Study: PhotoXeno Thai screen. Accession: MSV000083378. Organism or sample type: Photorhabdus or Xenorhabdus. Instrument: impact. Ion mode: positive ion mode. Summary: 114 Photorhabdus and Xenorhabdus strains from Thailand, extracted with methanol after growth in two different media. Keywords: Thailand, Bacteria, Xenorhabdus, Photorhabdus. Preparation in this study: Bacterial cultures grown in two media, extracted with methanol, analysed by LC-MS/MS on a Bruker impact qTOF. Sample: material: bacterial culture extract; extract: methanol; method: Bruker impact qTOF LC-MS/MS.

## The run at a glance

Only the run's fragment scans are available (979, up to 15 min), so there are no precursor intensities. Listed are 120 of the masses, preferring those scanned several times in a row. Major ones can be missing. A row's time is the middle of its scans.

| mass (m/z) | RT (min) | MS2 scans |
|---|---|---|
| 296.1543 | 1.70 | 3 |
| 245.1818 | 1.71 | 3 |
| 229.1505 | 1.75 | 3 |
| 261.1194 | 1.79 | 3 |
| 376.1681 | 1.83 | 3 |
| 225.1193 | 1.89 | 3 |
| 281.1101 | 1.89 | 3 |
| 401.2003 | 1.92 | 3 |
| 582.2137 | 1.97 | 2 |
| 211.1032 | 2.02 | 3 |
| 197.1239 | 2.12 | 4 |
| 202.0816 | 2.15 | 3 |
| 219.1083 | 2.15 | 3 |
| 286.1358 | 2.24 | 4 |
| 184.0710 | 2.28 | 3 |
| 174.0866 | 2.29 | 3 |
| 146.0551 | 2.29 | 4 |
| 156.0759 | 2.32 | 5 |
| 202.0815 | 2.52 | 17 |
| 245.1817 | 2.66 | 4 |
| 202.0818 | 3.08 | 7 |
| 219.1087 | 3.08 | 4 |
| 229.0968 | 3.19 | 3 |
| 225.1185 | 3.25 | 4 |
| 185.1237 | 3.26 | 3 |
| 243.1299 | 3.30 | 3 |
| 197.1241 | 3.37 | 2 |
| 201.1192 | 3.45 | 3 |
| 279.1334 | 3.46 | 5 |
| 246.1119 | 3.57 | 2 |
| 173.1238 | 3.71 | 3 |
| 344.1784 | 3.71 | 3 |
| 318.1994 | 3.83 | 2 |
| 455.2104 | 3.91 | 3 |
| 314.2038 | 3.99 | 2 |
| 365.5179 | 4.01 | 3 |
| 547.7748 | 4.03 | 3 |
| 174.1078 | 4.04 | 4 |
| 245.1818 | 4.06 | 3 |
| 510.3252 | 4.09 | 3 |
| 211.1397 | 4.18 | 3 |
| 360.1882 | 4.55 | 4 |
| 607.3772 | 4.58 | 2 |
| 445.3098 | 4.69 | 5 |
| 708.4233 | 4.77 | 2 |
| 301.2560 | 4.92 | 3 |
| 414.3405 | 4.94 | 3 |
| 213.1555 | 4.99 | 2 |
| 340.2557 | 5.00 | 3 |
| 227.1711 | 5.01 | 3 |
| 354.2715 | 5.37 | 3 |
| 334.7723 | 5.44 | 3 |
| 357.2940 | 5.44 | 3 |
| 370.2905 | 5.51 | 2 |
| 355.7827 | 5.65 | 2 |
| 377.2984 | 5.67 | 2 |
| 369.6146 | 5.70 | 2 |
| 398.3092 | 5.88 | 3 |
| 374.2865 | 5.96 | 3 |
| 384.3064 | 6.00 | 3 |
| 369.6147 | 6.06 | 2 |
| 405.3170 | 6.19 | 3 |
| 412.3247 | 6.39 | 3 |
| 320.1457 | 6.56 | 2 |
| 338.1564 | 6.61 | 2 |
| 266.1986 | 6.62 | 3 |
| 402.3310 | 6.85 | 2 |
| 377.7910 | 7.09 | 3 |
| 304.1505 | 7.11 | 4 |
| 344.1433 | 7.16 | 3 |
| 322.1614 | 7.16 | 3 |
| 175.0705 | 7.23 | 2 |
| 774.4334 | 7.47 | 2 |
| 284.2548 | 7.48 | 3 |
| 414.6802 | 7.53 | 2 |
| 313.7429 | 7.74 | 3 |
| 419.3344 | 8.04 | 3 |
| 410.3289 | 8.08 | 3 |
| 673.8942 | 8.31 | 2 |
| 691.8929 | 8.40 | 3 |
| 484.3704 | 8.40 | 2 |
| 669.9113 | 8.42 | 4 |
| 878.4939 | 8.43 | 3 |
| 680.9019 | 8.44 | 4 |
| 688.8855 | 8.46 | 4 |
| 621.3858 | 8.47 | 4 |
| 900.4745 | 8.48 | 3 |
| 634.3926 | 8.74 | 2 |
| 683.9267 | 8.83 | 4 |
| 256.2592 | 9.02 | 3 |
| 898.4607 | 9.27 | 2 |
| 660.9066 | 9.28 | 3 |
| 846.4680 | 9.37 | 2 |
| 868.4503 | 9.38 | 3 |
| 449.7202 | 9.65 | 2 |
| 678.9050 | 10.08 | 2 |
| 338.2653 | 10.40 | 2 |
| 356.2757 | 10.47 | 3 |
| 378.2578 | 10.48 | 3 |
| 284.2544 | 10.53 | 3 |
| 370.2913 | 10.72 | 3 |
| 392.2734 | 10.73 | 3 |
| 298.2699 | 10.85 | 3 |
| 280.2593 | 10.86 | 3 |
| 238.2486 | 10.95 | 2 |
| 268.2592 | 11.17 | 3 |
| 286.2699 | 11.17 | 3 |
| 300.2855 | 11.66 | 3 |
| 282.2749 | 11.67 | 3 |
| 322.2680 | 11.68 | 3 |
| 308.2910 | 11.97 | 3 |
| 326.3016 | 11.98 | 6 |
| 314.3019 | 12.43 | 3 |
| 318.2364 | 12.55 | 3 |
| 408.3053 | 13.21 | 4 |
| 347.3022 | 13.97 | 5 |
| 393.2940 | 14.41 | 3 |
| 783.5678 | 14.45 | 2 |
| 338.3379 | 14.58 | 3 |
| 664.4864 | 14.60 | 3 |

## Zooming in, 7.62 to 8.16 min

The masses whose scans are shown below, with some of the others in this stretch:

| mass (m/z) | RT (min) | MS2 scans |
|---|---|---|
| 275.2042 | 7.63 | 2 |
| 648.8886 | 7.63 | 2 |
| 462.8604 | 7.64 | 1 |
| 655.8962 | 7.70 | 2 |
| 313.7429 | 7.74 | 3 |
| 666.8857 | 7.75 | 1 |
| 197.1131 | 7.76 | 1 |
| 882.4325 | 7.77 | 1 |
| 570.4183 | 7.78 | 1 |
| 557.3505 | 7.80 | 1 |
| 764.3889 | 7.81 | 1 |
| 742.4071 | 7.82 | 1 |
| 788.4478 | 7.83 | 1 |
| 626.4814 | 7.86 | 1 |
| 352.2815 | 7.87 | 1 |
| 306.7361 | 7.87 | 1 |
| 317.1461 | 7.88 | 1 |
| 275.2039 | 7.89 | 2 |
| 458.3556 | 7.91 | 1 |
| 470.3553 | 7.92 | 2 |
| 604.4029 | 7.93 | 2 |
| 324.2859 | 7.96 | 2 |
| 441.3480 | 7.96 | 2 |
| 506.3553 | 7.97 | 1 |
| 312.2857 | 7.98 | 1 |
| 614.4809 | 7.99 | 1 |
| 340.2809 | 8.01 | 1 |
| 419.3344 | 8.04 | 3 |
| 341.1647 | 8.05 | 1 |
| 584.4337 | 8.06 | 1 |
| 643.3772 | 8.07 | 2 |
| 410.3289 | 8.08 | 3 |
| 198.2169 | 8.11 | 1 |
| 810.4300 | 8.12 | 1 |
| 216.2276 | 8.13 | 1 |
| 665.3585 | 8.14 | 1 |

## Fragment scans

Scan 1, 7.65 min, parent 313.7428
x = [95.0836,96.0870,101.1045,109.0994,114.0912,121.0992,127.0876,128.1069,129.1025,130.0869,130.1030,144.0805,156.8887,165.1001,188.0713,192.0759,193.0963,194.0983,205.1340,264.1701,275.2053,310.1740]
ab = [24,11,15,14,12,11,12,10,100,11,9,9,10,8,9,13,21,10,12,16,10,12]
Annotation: No confident match or formula.

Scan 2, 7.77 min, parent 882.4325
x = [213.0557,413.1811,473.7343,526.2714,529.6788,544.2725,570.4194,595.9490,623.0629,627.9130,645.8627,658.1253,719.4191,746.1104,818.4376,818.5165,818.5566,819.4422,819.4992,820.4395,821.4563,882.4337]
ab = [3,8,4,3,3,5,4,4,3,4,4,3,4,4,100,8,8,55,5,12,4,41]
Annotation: Likely formula C42H65N7O10S ([M+Na]+, ion C42H65N7NaO10S+). Another ion of the same compound would help confirm this.

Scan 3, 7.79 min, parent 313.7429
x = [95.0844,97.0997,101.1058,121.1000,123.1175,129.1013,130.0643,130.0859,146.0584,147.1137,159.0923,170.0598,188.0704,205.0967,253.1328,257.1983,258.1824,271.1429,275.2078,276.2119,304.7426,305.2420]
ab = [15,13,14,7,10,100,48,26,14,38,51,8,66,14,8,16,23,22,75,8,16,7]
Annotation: Fragments with one fitting formula: 101.1058 C5H13N2+, 97.0997 C7H13+.

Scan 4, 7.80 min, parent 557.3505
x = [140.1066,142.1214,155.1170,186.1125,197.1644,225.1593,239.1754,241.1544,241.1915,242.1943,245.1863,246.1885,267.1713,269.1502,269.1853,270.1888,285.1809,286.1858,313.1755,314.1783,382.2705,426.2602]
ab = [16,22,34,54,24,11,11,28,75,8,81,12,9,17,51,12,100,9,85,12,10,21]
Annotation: Likely formula C27H48N4O8 ([M+H]+, ion C27H49N4O8+).
Annotated peaks:
- 313.1755: C15H25N2O5+
- 225.1593: C12H21N2O2+
- 197.1644: C11H21N2O+
- 186.1125: C9H16NO3+
- 155.1170: C8H15N2O+
- 142.1214: C8H16NO+
- 140.1066: C8H14NO+

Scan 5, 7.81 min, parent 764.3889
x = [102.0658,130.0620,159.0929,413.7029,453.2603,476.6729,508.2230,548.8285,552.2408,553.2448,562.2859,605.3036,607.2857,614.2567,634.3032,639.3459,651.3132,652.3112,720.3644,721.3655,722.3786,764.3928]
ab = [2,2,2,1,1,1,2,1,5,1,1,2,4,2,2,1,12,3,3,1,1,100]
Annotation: Likely formula C37H55N7O9 ([M+Na]+, ion C37H55N7NaO9+). A better scan would help confirm this.
Annotated peaks:
- 764.3928: precursor
- 722.3786: C35H53N7NaO8+ (loss of C2H2O)
- 102.0658: C3H8N3O+

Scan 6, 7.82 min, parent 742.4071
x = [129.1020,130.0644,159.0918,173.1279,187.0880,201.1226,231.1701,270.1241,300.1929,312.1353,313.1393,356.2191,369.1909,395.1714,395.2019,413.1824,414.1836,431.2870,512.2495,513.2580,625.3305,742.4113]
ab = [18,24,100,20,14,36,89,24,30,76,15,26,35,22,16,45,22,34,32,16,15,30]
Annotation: Elutes with scan 5, and together they fit one molecule, C37H55N7O9, as [M+Na]+ there and [M+H]+ here. That would make the ion C37H56N7O9+.
Annotated peaks:
- 742.4113: precursor
- 512.2495: C26H34N5O6+
- 231.1701: C11H23N2O3+
- 201.1226: C9H17N2O3+
- 173.1279: C8H17N2O2+
- 159.0918: C10H11N2+
- 130.0644: C9H8N+

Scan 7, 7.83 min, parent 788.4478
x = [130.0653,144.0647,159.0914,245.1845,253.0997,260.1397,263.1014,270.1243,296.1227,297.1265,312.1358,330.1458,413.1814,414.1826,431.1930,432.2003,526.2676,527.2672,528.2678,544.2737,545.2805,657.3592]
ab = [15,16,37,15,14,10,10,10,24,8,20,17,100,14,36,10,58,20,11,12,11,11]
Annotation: Tentative composition C39H62N7O10+.
Annotated peaks:
- 245.1845: C12H25N2O3+
- 159.0914: C10H11N2+
- 144.0647: C6H10NO3+
- 130.0653: C9H8N+

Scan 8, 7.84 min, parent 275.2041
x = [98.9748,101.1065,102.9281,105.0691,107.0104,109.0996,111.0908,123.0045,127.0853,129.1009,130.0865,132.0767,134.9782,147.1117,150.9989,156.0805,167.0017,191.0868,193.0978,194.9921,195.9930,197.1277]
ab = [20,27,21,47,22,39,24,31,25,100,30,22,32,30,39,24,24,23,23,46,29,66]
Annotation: Fragments with one fitting formula: 101.1065 C5H13N2+.

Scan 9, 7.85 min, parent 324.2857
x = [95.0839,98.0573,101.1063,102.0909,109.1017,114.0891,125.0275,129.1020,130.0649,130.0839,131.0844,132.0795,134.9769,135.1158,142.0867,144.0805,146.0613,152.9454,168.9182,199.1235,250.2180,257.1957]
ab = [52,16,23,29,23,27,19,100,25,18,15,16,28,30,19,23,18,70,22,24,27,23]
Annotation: Fragments with one fitting formula: 109.1017 C8H13+, 101.1063 C5H13N2+.

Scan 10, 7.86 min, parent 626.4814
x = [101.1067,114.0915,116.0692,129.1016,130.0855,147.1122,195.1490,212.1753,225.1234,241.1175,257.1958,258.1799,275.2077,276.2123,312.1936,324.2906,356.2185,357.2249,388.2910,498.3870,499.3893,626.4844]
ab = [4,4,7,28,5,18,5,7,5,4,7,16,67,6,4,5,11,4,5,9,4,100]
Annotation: Likely formula C33H63N5O6 ([M+H]+, ion C33H64N5O6+).
Annotated peaks:
- 626.4844: precursor
- 388.2910: C18H38N5O4+
- 357.2249: C19H33O6+
- 356.2185: C17H30N3O5+
- 324.2906: C20H38NO2+
- 258.1799: C12H24N3O3+
- 257.1958: C12H25N4O2+
- 241.1175: C11H17N2O4+
- 212.1753: C11H22N3O+
- 195.1490: C11H19N2O+
- 147.1122: C6H15N2O2+
- 130.0855: C6H12NO2+
- 116.0692: C5H10NO2+
- 114.0915: C6H12NO+
- 101.1067: C5H13N2+

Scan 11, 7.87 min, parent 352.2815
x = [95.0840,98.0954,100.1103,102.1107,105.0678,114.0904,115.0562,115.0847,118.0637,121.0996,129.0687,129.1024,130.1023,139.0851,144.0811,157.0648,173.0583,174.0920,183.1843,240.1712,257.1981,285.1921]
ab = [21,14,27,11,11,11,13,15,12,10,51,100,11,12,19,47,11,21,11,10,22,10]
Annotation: Fragments with one fitting formula: 115.0847 C5H11N2O+, 100.1103 C6H14N+, 98.0954 C6H12N+.

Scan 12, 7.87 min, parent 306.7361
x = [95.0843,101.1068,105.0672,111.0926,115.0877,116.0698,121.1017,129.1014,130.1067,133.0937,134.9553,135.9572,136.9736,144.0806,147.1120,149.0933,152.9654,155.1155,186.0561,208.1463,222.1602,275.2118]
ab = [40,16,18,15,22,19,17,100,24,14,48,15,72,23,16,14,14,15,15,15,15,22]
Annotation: Fragments with one fitting formula: 101.1068 C5H13N2+.

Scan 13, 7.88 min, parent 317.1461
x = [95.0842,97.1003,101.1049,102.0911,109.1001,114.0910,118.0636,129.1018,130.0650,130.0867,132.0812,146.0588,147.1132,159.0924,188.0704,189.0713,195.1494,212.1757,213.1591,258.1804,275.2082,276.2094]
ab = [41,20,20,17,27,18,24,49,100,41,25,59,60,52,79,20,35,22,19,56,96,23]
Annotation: Likely formula C17H20N2O4 ([M+H]+, ion C17H21N2O4+).
Possible structures for C17H20N2O4 [M+H]+ (probability):
- CC(=O)CCCC(=O)NC(Cc1c[nH]c2ccccc12)C(=O)O (in silico): 0.09
- CCC(C)C(=O)C(=O)NC(Cc1c[nH]c2ccccc12)C(=O)O: 0.09
- not listed: 0.82
Annotated peaks:
- 188.0704: C11H10NO2+ (loss of C6H11NO2)
- 159.0924: C10H11N2+ (loss of C7H10O4)
- 147.1132: C6H15N2O2+ (loss of C11H6O2)
- 146.0588: C9H8NO+ (loss of C8H13NO3)
- 132.0812: C9H10N+ (loss of C8H11NO4)
- 130.0867: C6H12NO2+ (loss of C11H9NO2)
- 130.0650: C9H8N+ (loss of C8H13NO4)
- 118.0636: C8H8N+ (loss of C9H13NO4)
- 114.0910: C6H12NO+
- 109.1001: C8H13+
- 102.0911: C5H12NO+
- 101.1049: C5H13N2+
- 97.1003: C7H13+
- 95.0842: C7H11+

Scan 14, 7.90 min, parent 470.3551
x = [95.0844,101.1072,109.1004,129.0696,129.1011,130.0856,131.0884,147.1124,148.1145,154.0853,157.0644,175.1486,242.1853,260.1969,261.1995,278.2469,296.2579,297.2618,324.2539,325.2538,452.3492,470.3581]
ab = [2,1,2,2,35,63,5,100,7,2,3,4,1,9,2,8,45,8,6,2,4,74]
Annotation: Tentative composition C25H48N3O5+.
Annotated peaks:
- 470.3581: precursor
- 296.2579: C18H34NO2+ (loss of C7H14N2O3)
- 278.2469: C18H32NO+ (loss of C7H16N2O4)
- 260.1969: C12H26N3O3+
- 147.1124: C6H15N2O2+
- 130.0856: C6H12NO2+

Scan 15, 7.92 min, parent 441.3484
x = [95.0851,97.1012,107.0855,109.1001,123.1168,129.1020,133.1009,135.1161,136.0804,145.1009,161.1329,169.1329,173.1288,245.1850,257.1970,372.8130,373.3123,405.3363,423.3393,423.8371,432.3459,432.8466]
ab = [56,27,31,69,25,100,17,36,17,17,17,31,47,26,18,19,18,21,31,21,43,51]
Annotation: Precursor loses H2O to 423.3393. Fragments with one fitting formula: 123.1168 C9H15+, 107.0855 C8H11+, 97.1012 C7H13+. Tentative formulas, best first: C28H45N2O2+, score 0.16.

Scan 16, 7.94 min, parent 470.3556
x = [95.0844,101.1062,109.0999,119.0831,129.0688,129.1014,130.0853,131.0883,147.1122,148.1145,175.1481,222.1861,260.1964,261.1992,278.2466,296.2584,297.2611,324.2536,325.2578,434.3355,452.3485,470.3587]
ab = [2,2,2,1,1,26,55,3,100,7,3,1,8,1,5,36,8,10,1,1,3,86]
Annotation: Tentative composition C25H48N3O5+.
Annotated peaks:
- 470.3587: precursor
- 324.2536: C19H34NO3+ (loss of C6H14N2O2)
- 296.2584: C18H34NO2+ (loss of C7H14N2O3)
- 278.2466: C18H32NO+ (loss of C7H16N2O4)
- 260.1964: C12H26N3O3+
- 147.1122: C6H15N2O2+
- 130.0853: C6H12NO2+

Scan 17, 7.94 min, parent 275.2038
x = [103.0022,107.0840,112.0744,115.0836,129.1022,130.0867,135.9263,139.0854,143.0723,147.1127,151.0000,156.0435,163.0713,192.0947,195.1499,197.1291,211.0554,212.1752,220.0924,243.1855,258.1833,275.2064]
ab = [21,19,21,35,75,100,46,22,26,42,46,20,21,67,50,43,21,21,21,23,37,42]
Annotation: Unknown.

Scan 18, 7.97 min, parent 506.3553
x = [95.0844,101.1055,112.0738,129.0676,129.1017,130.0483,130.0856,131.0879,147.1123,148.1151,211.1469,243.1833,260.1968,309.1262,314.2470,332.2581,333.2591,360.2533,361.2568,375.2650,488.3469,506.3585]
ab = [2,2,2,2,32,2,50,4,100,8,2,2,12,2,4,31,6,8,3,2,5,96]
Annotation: Likely formula C28H47N3O5 ([M+H]+, ion C28H48N3O5+).
Annotated peaks:
- 506.3585: precursor
- 488.3469: C28H46N3O4+ (loss of H2O)
- 360.2533: C22H34NO3+ (loss of C6H14N2O2)
- 332.2581: C21H34NO2+ (loss of C7H14N2O3)
- 314.2470: C21H32NO+ (loss of C7H16N2O4)
- 147.1123: C6H15N2O2+
- 130.0856: C6H12NO2+

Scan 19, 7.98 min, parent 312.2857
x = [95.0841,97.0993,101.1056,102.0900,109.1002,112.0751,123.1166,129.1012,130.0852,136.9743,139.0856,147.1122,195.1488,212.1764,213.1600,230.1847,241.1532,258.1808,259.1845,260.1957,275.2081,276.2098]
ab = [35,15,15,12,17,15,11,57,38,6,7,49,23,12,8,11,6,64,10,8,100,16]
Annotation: Fragments with one fitting formula: 101.1056 C5H13N2+, 97.0993 C7H13+.

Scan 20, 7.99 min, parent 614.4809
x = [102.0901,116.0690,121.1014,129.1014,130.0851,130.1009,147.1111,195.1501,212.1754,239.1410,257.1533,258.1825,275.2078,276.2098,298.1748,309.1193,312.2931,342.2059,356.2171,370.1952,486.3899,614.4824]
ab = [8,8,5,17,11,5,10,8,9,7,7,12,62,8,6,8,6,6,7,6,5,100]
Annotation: Likely formula C32H63N5O6 ([M+H]+, ion C32H64N5O6+). A better scan would help confirm this.
Annotated peaks:
- 614.4824: precursor
- 356.2171: C17H30N3O5+
- 298.1748: C14H24N3O4+
- 257.1533: C17H21O2+
- 239.1410: C17H19O+
- 212.1754: C11H22N3O+
- 195.1501: C11H19N2O+
- 147.1111: C6H15N2O2+
- 130.0851: C6H12NO2+
- 121.1014: C9H13+
- 116.0690: C5H10NO2+
- 102.0901: C5H12NO+

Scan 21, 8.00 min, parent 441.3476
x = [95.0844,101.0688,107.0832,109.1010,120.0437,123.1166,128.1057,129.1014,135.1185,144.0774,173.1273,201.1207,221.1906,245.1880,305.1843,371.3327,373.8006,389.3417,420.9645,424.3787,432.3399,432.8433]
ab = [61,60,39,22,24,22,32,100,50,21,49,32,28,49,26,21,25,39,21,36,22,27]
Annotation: Fragments with one fitting formula: 123.1166 C9H15+, 101.0688 C4H9N2O+.

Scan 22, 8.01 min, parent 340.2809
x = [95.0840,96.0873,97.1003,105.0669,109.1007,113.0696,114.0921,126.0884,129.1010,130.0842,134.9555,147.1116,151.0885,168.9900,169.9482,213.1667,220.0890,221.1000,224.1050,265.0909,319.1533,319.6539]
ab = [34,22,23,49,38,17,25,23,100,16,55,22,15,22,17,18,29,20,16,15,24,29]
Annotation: Tentative composition C20H38NO3+. Much of the strong signal is not assigned to this ion.

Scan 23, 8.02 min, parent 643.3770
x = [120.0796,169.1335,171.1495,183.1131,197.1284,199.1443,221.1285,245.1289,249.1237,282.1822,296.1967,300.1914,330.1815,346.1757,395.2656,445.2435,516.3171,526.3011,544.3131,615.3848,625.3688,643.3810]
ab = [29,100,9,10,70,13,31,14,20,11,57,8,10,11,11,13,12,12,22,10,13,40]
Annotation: Likely formula C33H50N6O7 ([M+H]+, ion C33H51N6O7+). Likely class: Carboxylic acids and derivatives.
Annotated peaks:
- 643.3810: precursor
- 625.3688: C33H49N6O6+ (loss of H2O)
- 615.3848: C32H51N6O6+ (loss of CO)
- 544.3131: C28H42N5O6+ (loss of C5H9NO)
- 526.3011: C28H40N5O5+ (loss of C5H11NO2)
- 445.2435: C23H33N4O5+ (loss of C10H18N2O2)
- 199.1443: C10H19N2O2+
- 197.1284: C10H17N2O2+
- 183.1131: C9H15N2O2+
- 171.1495: C9H19N2O+
- 169.1335: C9H17N2O+
- 120.0796: C8H10N+

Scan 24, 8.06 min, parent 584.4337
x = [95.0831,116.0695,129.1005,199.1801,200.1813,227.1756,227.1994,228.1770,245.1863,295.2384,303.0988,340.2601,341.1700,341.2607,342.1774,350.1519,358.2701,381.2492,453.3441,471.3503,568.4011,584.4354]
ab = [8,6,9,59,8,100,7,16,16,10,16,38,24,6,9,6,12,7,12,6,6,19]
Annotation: Tentative composition C30H58N5O6+.
Possible structures for C30H57N5O6 [M+H]+ (probability):
- CC(C)CC(N)C(=O)NC(CC(C)C)C(=O)NC(CC(C)C)C(=O)NC(CC(C)C)C(=O)NC(CC(C)C)C(=O)O: 0.29
- CCC(C)C(NC(=O)C(CC(C)C)NC(=O)C(NC(=O)C(CC(C)C)NC(=O)C(N)CC(C)C)C(C)CC)C(=O)O: 0.06
- not listed: 0.65
Annotated peaks:
- 584.4354: precursor
- 568.4011: C29H54N5O6+ (loss of CH4)
- 381.2492: C19H33N4O4+
- 358.2701: C18H36N3O4+
- 342.1774: C14H24N5O5+
- 341.1700: C16H25N2O6+
- 340.2601: C18H34N3O3+
- 227.1994: C14H27O2+
- 199.1801: C11H23N2O+
- 116.0695: C5H10NO2+
- 95.0831: C7H11+

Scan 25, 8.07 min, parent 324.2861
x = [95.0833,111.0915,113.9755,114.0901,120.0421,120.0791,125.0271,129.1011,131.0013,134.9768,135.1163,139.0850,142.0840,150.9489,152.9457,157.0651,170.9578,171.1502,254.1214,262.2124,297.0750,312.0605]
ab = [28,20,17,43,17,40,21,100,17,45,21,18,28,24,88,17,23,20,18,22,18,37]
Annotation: No confident match or formula.

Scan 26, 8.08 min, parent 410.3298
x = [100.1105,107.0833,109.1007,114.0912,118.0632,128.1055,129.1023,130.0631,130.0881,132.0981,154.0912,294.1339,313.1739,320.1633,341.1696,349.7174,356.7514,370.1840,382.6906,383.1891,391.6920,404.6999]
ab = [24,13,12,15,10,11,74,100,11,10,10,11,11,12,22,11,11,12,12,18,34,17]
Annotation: Fragments with one fitting formula: 100.1105 C6H14N+.

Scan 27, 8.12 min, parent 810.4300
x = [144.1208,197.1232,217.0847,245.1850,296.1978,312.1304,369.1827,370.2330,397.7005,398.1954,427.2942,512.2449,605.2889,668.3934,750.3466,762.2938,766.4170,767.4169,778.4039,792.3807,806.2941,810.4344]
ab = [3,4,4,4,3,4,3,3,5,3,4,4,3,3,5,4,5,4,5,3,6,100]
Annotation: Tentative composition C39H61N7NaO10+. Another ion of the same compound would help confirm this.
Annotated peaks:
- 810.4344: precursor
- 778.4039: C38H57N7NaO9+ (loss of CH4O)

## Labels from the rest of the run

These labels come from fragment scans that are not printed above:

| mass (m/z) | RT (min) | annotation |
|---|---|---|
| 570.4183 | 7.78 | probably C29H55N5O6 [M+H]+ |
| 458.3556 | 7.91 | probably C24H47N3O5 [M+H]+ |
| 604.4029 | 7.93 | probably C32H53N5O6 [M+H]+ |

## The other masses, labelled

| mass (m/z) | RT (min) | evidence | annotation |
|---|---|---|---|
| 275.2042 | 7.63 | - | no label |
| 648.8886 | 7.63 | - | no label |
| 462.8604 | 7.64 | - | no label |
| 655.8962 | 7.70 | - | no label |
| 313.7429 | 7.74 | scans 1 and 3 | no label |
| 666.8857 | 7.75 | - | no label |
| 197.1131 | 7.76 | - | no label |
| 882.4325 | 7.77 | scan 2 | probably C42H65N7O10S [M+Na]+ |
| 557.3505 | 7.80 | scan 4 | probably C27H48N4O8 [M+H]+ |
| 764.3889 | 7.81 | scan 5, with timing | probably [M+Na]+ of the molecule that gives 742.4071 (C37H55N7O9) |
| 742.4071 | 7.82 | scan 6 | probably C37H55N7O9 [M+H]+ |
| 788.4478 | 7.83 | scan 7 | tentatively C39H62N7O10+ |
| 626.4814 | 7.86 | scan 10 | probably C33H63N5O6 [M+H]+ |
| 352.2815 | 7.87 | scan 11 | no label |
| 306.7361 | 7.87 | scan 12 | no label |
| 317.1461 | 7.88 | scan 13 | probably C17H20N2O4 [M+H]+ |
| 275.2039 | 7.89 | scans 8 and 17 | no label |
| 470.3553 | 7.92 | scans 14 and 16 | tentatively C25H48N3O5+ |
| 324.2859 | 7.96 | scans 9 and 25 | no label |
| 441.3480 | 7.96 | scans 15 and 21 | no label |
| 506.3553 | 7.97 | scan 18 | probably C28H47N3O5 [M+H]+ |
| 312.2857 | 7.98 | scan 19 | no label |
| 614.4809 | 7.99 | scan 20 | probably C32H63N5O6 [M+H]+ |
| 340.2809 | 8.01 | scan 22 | tentatively C20H38NO3+ (the spectrum may be mixed) |
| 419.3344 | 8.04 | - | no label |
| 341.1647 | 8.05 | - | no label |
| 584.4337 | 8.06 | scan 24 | tentatively C30H58N5O6+ |
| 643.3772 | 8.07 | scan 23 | probably C33H50N6O7 [M+H]+ |
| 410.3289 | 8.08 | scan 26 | no label |
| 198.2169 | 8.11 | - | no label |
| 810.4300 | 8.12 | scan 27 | tentatively C39H61N7NaO10+ |
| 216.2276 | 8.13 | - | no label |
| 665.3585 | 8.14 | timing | probably [M+Na]+ of the molecule that gives 643.3772 (C33H50N6O7) |

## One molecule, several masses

- At 7.82 min, 2 masses probably come from one molecule, C37H55N7O9: 742.4071 [M+H]+ and 764.3889 [M+Na]+.
- At 8.07 min, 2 masses probably come from one molecule, C33H50N6O7: 643.3772 [M+H]+ and 665.3585 [M+Na]+.